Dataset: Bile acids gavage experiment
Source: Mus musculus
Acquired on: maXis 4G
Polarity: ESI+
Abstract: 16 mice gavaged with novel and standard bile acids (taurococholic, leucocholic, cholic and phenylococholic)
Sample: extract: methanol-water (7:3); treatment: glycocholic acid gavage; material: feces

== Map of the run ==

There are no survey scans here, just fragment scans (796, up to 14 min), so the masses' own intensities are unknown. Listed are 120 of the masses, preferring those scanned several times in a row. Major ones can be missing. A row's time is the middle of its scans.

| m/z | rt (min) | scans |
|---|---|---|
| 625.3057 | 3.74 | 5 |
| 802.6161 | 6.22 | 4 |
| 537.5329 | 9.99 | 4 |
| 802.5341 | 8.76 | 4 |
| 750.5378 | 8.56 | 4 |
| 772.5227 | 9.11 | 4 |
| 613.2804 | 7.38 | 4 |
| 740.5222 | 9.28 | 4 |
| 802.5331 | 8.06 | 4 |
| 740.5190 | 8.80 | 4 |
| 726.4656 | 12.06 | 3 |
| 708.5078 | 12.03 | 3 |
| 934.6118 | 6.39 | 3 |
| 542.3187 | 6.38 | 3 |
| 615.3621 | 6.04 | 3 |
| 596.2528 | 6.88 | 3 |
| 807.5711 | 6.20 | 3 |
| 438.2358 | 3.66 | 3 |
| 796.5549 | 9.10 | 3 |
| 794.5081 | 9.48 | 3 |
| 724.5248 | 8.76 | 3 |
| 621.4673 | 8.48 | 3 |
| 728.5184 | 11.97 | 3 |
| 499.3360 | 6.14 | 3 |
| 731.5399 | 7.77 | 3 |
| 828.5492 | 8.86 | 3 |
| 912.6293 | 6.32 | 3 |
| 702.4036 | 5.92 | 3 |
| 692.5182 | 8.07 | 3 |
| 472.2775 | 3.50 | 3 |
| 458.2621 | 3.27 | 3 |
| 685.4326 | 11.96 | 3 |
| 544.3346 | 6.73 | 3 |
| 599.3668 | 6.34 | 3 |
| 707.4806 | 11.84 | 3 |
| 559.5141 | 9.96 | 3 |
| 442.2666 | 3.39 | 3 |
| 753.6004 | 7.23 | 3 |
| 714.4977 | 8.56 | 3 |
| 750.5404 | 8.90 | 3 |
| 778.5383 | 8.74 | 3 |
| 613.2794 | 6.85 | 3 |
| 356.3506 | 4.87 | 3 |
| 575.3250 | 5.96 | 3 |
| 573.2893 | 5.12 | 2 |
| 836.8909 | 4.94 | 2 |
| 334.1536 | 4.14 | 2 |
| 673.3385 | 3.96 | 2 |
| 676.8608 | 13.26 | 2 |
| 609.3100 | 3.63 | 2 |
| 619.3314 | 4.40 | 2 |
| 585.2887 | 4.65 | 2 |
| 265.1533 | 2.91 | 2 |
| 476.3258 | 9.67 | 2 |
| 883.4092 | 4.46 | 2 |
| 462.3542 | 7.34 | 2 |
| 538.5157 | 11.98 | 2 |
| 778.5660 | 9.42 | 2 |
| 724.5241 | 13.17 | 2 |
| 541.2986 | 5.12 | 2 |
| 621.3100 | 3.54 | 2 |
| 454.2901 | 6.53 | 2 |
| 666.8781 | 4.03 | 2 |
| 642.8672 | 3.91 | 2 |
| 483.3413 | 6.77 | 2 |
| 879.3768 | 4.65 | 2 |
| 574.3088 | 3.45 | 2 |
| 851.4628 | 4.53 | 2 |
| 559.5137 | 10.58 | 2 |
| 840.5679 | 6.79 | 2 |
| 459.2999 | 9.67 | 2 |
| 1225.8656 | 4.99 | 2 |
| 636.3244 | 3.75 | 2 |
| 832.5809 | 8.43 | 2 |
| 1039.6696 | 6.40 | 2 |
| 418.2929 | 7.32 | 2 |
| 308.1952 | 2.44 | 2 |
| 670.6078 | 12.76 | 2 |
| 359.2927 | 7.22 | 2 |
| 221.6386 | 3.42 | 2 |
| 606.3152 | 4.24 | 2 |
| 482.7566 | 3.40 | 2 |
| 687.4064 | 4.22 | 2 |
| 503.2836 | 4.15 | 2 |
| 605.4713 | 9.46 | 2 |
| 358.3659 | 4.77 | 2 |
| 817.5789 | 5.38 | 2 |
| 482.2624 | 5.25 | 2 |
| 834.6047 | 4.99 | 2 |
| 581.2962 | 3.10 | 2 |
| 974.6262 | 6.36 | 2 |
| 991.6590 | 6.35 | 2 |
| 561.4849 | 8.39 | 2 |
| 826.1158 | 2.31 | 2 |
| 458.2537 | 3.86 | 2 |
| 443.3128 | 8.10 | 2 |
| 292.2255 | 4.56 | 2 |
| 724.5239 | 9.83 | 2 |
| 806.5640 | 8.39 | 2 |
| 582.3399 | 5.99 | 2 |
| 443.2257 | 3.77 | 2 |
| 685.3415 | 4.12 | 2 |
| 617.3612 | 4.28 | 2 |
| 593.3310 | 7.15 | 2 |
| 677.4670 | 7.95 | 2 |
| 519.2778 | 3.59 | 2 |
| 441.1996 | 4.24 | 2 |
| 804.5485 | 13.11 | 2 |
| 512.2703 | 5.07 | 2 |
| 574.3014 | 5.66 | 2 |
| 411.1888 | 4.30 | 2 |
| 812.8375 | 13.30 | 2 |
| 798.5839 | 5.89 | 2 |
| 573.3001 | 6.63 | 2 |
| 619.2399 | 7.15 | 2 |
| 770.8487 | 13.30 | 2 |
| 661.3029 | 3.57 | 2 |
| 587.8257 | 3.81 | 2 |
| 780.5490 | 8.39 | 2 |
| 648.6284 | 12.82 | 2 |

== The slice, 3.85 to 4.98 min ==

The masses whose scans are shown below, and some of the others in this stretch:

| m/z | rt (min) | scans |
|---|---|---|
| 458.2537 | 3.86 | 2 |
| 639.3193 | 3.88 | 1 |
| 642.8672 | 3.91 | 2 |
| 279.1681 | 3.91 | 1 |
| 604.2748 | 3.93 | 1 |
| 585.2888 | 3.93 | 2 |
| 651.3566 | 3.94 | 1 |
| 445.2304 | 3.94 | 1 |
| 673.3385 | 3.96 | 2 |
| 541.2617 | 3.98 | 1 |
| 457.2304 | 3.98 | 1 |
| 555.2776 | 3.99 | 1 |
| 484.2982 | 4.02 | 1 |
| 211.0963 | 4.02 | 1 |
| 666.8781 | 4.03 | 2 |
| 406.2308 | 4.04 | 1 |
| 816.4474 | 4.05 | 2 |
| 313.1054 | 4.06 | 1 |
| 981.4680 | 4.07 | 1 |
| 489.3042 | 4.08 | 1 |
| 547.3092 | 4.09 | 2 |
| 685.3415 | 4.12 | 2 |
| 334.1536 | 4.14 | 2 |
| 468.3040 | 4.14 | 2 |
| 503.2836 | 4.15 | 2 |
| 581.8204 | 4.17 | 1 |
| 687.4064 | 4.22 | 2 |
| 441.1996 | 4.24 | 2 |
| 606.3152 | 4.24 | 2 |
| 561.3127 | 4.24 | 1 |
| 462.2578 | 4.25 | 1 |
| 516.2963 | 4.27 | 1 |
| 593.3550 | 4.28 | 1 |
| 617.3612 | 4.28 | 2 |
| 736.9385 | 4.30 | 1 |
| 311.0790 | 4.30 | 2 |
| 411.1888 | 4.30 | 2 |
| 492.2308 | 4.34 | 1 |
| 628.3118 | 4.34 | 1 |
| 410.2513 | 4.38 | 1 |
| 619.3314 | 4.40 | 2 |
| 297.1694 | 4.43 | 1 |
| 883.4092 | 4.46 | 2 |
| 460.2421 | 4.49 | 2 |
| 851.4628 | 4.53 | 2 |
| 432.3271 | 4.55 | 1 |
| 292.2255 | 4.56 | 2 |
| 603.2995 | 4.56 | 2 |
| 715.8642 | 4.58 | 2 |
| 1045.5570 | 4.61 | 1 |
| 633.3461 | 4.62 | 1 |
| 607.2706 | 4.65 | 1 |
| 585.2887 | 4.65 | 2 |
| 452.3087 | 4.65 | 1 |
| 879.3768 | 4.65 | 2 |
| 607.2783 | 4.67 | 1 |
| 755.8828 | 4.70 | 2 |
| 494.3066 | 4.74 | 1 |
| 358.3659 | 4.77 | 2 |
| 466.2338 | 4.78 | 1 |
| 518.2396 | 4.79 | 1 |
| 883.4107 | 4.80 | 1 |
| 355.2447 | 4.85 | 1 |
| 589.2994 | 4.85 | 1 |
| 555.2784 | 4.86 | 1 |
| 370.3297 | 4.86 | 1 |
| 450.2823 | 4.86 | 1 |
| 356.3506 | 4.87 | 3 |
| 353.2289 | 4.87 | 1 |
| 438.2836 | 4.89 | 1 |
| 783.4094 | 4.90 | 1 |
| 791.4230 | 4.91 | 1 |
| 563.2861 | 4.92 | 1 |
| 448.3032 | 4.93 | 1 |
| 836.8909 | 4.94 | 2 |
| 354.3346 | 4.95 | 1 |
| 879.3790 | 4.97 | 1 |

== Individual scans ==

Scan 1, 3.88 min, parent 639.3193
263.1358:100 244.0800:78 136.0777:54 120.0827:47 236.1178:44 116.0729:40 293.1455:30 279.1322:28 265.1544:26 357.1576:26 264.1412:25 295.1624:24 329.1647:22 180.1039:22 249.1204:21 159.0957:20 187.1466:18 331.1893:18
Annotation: Tentative composition C30H47N4O11+. This scan alone may not settle the call.
Fragment ions:
m/z 236.1178 C15H14N3+
m/z 249.1204 C8H17N4O5+
m/z 263.1358 C9H19N4O5+
m/z 265.1544 C14H21N2O3+
m/z 293.1455 C10H21N4O6+
m/z 295.1624 C10H23N4O6+
Chance of each structure for C30H46N4O11 [M+H]+:
CC(C)CC(NC(=O)C(NCC(=O)C(O)C(O)C(O)CO)C(C)O)C(=O)NC(Cc1ccccc1)C(=O)N1CCCC1C(=O)O (in silico): 0.06
CCC(C)C(NC(=O)C(NCC(=O)C(O)C(O)C(O)CO)C(C)O)C(=O)NC(Cc1ccccc1)C(=O)N1CCCC1C(=O)O (in silico): 0.05
none of these: 0.89

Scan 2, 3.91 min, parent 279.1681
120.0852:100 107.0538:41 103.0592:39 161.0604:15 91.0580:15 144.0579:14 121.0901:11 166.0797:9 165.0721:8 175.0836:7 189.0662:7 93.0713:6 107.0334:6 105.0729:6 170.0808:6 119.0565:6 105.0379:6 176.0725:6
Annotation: Ion formula C15H23N2O3+; adduct and structure open. Much of the strong signal is not assigned to this ion.

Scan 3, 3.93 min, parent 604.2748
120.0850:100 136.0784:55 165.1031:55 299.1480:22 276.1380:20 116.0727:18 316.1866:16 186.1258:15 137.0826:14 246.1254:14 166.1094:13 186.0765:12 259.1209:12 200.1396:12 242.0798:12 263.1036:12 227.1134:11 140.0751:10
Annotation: Tentative composition C32H38N5O7+. This scan alone may not settle the call.
Fragment ions:
m/z 165.1031 C9H13N2O+
m/z 200.1396 C9H18N3O2+
m/z 263.1036 C13H15N2O4+
m/z 276.1380 C19H18NO+
m/z 316.1866 C14H26N3O5+

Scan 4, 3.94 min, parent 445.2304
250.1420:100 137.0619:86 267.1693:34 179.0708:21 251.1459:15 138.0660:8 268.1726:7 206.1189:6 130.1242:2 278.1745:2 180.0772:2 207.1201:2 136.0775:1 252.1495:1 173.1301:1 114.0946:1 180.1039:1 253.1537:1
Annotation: Tentatively JBIR-94, COc1cc(CCC(=O)NCCCCNC(=O)CCc2ccc(O)c(OC)c2)ccc1O (C24H32N2O6, [M+H]+). Likely class: Phenols.
Fragment ions:
m/z 179.0708 C10H11O3+
m/z 206.1189 C12H16NO2+
m/z 267.1693 C14H23N2O3+ (C10H10O3 lost)
Chance of each structure for C24H32N2O6 [M+H]+:
JBIR-94, COc1cc(CCC(=O)NCCCCNC(=O)CCc2ccc(O)c(OC)c2)ccc1O: 0.66
none of these: 0.34

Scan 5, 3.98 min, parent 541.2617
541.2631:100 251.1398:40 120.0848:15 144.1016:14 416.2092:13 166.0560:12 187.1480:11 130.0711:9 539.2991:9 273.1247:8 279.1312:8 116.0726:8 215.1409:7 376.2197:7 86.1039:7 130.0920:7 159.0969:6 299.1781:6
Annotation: Unknown.

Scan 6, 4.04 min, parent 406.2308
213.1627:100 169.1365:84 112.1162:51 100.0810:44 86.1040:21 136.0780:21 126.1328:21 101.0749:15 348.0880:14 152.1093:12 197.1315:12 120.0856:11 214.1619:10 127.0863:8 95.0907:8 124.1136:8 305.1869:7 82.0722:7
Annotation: Tentative composition C21H32N3O5+. This scan alone may not settle the call. Much of the strong signal is not assigned to this ion.

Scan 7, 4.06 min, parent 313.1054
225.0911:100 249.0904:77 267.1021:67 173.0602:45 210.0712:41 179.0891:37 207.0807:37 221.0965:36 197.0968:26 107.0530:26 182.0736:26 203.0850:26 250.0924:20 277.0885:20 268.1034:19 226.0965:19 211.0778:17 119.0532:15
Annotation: C18H17O5+; most likely C18H16O5 as [M+H]+. No structure assigned.
Fragment ions:
m/z 173.0602 C11H9O2+ (C7H8O3 lost)
m/z 182.0736 C13H10O+•
m/z 197.0968 C14H13O+ (C4H4O4 lost)
m/z 203.0850 C16H11+ (C2H6O5 lost)
m/z 207.0807 C15H11O+ (C3H6O4 lost)
m/z 221.0965 C16H13O+ (C2H4O4 lost)
m/z 225.0911 C15H13O2+ (C3H4O3 lost)
m/z 249.0904 C17H13O2+ (CH2O2 + H2O lost)
m/z 267.1021 C17H15O3+ (CH2O2 lost)
m/z 277.0885 C18H13O3+ (2 H2O lost)

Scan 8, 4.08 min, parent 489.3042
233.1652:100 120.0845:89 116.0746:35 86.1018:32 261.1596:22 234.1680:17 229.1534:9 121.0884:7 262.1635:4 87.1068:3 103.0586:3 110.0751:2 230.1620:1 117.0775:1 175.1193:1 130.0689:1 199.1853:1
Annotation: Ion formula C26H41N4O5+; adduct and structure open. Much of the strong signal is not assigned to this ion.

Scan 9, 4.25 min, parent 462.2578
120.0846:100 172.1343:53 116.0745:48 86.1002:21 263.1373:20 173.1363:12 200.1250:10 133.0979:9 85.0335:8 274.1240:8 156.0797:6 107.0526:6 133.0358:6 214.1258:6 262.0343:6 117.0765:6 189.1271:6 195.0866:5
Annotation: Tentative composition C24H36N3O6+. Much of the strong signal is not assigned to this ion.

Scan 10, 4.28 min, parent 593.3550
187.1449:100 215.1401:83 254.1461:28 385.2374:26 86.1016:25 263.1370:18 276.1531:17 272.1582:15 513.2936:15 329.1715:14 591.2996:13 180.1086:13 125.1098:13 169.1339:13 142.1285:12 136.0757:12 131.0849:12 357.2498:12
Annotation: Unassigned.

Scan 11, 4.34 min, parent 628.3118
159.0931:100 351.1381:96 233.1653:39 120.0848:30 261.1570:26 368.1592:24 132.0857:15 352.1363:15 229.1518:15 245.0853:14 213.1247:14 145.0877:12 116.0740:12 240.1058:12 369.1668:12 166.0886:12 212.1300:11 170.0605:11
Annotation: Tentative composition C35H42N5O6+.
Fragment ions:
m/z 145.0877 C10H11N+•
m/z 159.0931 C10H11N2+
m/z 170.0605 C11H8NO+
m/z 212.1300 C11H18NO3+
m/z 213.1247 C10H17N2O3+
m/z 233.1653 C14H21N2O+
m/z 245.0853 C17H11NO+•
m/z 261.1570 C10H21N4O4+
m/z 351.1381 C25H19O2+
m/z 352.1363 C24H18NO2+

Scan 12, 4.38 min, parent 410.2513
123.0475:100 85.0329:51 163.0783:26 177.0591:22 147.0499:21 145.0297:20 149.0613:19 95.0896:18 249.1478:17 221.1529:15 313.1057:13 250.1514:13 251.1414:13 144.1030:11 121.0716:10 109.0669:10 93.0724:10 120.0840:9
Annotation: Tentative composition C22H36NO6+. Much of the strong signal is not assigned to this ion.

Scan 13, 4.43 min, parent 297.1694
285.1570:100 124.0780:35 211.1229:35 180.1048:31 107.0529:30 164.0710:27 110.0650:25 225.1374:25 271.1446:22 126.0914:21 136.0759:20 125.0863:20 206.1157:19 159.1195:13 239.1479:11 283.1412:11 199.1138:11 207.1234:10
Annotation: Not annotated.

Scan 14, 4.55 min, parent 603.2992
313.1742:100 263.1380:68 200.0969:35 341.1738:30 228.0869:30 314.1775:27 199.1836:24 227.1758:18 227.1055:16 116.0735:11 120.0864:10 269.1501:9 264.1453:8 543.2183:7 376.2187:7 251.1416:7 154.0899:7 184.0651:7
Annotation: Tentative composition C30H43N4O9+.
Fragment ions:
m/z 227.1758 C12H23N2O2+
m/z 228.0869 C10H14NO5+
m/z 263.1380 C14H19N2O3+
m/z 264.1453 C11H22NO6+
m/z 269.1501 C13H21N2O4+

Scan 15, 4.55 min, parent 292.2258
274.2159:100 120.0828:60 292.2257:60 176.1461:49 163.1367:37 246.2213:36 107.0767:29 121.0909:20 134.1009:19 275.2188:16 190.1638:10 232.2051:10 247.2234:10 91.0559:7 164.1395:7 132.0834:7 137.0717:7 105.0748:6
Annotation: Tentative composition C18H30NO2+. This scan alone may not settle the call.

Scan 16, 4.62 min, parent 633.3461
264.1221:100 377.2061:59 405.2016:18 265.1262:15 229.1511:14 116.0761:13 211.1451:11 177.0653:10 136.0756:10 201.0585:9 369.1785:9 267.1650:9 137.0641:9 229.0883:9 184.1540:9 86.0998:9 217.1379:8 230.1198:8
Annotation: Tentative composition C27H49N6O11+. This spectrum alone may not be enough to confirm it.
Fragment ions:
m/z 136.0756 C8H10NO+
m/z 177.0653 C9H9N2O2+
m/z 211.1451 C11H19N2O2+
m/z 267.1650 C9H23N4O5+
m/z 405.2016 C16H29N4O8+

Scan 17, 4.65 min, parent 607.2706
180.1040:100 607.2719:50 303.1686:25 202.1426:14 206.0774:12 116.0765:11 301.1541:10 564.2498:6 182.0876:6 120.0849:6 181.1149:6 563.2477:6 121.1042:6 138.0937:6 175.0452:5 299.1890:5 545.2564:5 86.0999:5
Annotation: Tentative composition C30H40N4NaO8+. Another ion of the same compound would help confirm this.

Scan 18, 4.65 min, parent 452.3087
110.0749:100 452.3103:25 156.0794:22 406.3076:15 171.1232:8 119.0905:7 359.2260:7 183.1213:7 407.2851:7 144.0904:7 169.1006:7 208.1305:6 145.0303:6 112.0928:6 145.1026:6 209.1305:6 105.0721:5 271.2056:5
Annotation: Tentative composition C24H42N3O5+. Much of the strong signal is not assigned to this ion.

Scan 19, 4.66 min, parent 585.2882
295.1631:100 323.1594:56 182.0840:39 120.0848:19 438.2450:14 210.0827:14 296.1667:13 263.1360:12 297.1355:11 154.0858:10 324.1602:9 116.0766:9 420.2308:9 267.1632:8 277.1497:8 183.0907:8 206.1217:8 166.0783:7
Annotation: C30H41N4O8+; most likely C30H40N4O8 as [M+H]+. No structure assigned. This scan alone may not settle the call.
Fragment ions:
m/z 154.0858 C8H12NO2+
m/z 182.0840 C12H10N2+•
m/z 183.0907 C12H11N2+
m/z 263.1360 C9H19N4O5+
m/z 277.1497 C10H21N4O5+
m/z 323.1594 C16H23N2O5+
m/z 420.2308 C25H30N3O3+ (C5H11NO5 lost)

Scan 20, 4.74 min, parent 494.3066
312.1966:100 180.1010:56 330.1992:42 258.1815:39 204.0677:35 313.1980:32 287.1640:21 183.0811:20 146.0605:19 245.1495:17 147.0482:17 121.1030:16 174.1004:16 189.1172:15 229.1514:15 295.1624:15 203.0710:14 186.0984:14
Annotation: Not annotated.

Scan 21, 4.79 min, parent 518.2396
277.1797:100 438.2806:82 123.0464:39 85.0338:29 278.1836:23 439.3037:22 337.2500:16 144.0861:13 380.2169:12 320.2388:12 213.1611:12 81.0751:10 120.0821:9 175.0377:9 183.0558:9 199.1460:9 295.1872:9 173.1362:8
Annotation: Tentative composition C24H40NO9S+. This scan alone may not settle the call. Much of the strong signal is not assigned to this ion.

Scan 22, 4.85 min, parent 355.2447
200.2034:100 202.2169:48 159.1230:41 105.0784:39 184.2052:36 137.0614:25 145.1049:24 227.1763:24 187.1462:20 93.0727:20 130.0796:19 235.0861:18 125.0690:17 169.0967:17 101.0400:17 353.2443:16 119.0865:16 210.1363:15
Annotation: Fragments with one fitting formula: 119.0865 C9H11+, 101.0400 C8H5+.

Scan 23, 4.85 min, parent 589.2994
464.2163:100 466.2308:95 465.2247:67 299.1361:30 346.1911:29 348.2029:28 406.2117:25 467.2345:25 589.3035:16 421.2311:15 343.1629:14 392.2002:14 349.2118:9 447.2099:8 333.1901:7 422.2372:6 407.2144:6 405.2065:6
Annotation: C33H41N4O6+; most likely C33H40N4O6 as [M+H]+. No structure assigned. Likely class: Tetrapyrroles and derivatives.
Fragment ions:
m/z 299.1361 C12H19N4O5+
m/z 343.1629 C14H23N4O6+
m/z 346.1911 C22H24N3O+
m/z 349.2118 C19H29N2O4+
m/z 405.2065 C26H29O4+ (C7H12N4O2 lost)
m/z 406.2117 C24H28N3O3+ (C9H13NO3 lost)
m/z 447.2099 C30H27N2O2+
m/z 464.2163 C26H30N3O5+ (C7H11NO lost)
m/z 465.2247 C28H33O6+ (C5H8N4 lost)
m/z 466.2308 C26H32N3O5+ (C7H9NO lost)
Chance of each structure for C33H40N4O6 [M+H]+:
CC=C1C(=CC2=NC(=Cc3[nH]c(CC4NC(=O)C(CC)=C4C)c(C)c3CCC(=O)O)C(CCC(=O)O)=C2C)NC(=O)C1C (in silico): 0.13
none of these: 0.87

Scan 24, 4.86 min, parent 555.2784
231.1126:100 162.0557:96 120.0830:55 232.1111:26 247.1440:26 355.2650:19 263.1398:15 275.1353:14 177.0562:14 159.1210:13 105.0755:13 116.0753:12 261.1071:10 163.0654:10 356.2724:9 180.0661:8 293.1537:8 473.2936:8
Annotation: C29H39N4O7+; most likely C29H38N4O7 as [M+H]+. No structure assigned. This scan alone may not settle the call.
Fragment ions:
m/z 162.0557 C9H8NO2+
m/z 177.0562 C10H9O3+
m/z 180.0661 C9H10NO3+
m/z 231.1126 C13H15N2O2+
m/z 232.1111 C17H14N+
m/z 247.1440 C14H19N2O2+
m/z 261.1071 C10H17N2O6+
m/z 263.1398 C14H19N2O3+
m/z 275.1353 C10H19N4O5+
m/z 293.1537 C20H21O2+
m/z 355.2650 C24H35O2+
m/z 356.2724 C22H34N3O+ (C7H5NO6 lost)
Chance of each structure for C29H38N4O7 [M+H]+:
CC(C)CC(N)C(=O)NC(C(=O)NC(Cc1ccccc1)C(=O)N1CCCC1C(=O)O)C(O)c1ccc(O)cc1 (in silico): 0.11
none of these: 0.89

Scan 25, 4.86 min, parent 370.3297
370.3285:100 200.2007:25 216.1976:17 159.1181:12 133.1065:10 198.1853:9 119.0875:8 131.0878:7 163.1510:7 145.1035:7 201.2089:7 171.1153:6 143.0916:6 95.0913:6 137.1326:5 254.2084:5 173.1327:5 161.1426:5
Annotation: Tentative formulas, best first: C22H44NO3+ 0.58. Top candidate: [M+H]+ of C22H43NO3. If C22H44NO3+: peaks explained: 216.1976 C12H26NO2+, 200.2007 C12H26NO+, 198.1853 C12H24NO+, 173.1327 C13H17+, 159.1181 C12H15+, 137.1326 C10H17+.

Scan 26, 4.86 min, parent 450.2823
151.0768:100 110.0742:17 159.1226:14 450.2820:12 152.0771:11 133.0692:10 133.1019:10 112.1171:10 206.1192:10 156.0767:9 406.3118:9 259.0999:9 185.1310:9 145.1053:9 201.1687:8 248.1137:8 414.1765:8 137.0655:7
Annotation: Tentative composition C25H40NO6+.
Fragment ions:
m/z 133.1019 C10H13+
m/z 151.0768 C9H11O2+
m/z 206.1192 C12H16NO2+
m/z 248.1137 C10H18NO6+
m/z 450.2820 C25H40NO6+ precursor

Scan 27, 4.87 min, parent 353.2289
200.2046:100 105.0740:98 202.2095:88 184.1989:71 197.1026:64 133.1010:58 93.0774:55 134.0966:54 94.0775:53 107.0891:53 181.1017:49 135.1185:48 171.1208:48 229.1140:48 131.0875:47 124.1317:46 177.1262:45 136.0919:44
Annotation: Tentative composition C20H33O5+. Much of the strong signal is not assigned to this ion.

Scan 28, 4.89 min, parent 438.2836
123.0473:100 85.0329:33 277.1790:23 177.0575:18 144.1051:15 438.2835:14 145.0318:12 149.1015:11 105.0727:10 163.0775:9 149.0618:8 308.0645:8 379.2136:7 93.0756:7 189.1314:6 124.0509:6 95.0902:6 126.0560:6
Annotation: Tentative composition C24H40NO6+. This scan alone may not settle the call. Much of the strong signal is not assigned to this ion.

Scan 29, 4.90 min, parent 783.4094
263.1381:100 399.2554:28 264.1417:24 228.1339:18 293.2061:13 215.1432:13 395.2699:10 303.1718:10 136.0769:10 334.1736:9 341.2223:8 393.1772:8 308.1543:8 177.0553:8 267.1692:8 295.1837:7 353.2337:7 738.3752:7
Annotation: Fragments with one fitting formula: 136.0769 C8H10NO+.

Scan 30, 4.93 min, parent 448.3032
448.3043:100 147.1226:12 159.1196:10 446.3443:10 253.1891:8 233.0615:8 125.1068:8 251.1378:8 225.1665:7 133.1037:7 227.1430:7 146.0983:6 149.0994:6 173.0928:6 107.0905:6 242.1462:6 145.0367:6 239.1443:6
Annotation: Ion formula C26H42NO5+; adduct and structure open. This scan alone may not settle the call.

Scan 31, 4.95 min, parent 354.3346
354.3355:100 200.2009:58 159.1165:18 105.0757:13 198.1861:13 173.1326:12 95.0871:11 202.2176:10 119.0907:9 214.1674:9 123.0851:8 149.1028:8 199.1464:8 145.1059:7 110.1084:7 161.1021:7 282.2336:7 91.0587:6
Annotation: Tentative composition C22H44NO2+.
Fragment ions:
m/z 159.1165 C12H15+
m/z 173.1326 C13H17+
m/z 198.1861 C12H24NO+ (C10H20O lost)
m/z 200.2009 C12H26NO+ (C10H18O lost)
m/z 202.2176 C12H28NO+ (C10H16O lost)
m/z 354.3355 C22H44NO2+ precursor

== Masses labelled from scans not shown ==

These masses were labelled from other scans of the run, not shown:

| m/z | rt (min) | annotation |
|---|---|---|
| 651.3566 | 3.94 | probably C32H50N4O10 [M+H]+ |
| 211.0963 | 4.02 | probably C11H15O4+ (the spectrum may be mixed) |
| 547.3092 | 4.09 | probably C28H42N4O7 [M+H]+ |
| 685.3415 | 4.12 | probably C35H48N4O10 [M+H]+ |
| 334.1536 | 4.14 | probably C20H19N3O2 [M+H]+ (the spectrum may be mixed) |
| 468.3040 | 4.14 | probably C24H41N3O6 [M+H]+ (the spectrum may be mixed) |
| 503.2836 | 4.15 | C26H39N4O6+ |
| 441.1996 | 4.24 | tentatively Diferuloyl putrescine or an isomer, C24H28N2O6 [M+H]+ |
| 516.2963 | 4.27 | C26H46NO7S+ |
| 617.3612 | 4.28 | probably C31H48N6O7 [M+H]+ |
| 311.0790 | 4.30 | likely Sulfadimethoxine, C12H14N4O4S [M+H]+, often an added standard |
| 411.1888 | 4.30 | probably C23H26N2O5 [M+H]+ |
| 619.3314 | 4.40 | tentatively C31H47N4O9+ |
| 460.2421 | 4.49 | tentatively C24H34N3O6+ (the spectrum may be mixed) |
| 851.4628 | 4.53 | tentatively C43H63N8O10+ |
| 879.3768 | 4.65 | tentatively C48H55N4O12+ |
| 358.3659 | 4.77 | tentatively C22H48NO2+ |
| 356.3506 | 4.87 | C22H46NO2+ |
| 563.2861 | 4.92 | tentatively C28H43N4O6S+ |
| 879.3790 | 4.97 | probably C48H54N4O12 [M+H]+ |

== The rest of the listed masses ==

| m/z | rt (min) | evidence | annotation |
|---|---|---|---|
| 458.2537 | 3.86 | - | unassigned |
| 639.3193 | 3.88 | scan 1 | tentatively C30H47N4O11+ |
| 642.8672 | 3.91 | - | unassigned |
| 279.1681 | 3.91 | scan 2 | probably C15H23N2O3+ (the spectrum may be mixed) |
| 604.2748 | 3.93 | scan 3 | tentatively C32H38N5O7+ |
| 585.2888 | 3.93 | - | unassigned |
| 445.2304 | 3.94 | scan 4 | tentatively JBIR-94, C24H32N2O6 [M+H]+ |
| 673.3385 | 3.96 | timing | probably [M+Na]+ of the molecule that gives 651.3566 (C32H50N4O10) |
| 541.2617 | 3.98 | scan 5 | unassigned |
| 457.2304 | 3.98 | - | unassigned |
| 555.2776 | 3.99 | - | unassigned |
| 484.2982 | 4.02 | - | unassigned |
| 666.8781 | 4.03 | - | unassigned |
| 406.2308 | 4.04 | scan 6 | tentatively C21H32N3O5+ (the spectrum may be mixed) |
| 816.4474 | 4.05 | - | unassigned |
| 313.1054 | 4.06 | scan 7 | probably C18H16O5 [M+H]+ |
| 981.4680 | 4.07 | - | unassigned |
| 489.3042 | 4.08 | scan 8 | probably C26H41N4O5+ (the spectrum may be mixed) |
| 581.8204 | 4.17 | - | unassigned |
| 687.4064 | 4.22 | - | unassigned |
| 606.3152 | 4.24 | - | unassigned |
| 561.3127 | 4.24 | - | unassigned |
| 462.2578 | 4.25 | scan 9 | tentatively C24H36N3O6+ (the spectrum may be mixed) |
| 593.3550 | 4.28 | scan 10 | unassigned |
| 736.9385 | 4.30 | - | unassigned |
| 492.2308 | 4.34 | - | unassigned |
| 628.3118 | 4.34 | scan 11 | tentatively C35H42N5O6+ |
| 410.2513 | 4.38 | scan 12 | tentatively C22H36NO6+ (the spectrum may be mixed) |
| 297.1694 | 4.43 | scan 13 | unassigned |
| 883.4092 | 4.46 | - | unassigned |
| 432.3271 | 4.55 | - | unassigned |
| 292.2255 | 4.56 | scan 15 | tentatively C18H30NO2+ |
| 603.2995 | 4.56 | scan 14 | tentatively C30H43N4O9+ |
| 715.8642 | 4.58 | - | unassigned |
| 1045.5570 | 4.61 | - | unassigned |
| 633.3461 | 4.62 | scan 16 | tentatively C27H49N6O11+ |
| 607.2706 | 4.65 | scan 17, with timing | probably [M+Na]+ of the molecule that gives 585.2887 (C30H40N4O8) |
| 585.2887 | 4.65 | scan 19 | probably C30H40N4O8 [M+H]+ |
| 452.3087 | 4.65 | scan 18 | tentatively C24H42N3O5+ (the spectrum may be mixed) |
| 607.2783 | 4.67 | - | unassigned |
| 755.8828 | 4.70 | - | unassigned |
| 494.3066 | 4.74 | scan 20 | unassigned |
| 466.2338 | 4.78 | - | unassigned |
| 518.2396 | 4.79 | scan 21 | tentatively C24H40NO9S+ (the spectrum may be mixed) |
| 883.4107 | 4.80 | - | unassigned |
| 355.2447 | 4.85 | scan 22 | unassigned |
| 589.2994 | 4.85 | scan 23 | probably C33H40N4O6 [M+H]+ |
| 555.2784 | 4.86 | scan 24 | probably C29H38N4O7 [M+H]+ |
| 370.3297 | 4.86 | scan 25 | unassigned |
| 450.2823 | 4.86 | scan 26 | tentatively C25H40NO6+ |
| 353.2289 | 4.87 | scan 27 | tentatively C20H33O5+ (the spectrum may be mixed) |
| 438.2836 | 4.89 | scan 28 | tentatively C24H40NO6+ (the spectrum may be mixed) |
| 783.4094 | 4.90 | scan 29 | unassigned |
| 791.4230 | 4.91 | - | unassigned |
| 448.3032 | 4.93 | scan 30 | probably C26H42NO5+ |
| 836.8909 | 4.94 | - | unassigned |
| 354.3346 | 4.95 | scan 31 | tentatively C22H44NO2+ |

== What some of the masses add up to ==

- At 3.94 min, 2 masses probably come from one molecule, C32H50N4O10: 651.3566 [M+H]+ and 673.3385 [M+Na]+.
- At 4.65 min, 2 masses probably come from one molecule, C30H40N4O8: 585.2887 [M+H]+ and 607.2706 [M+Na]+.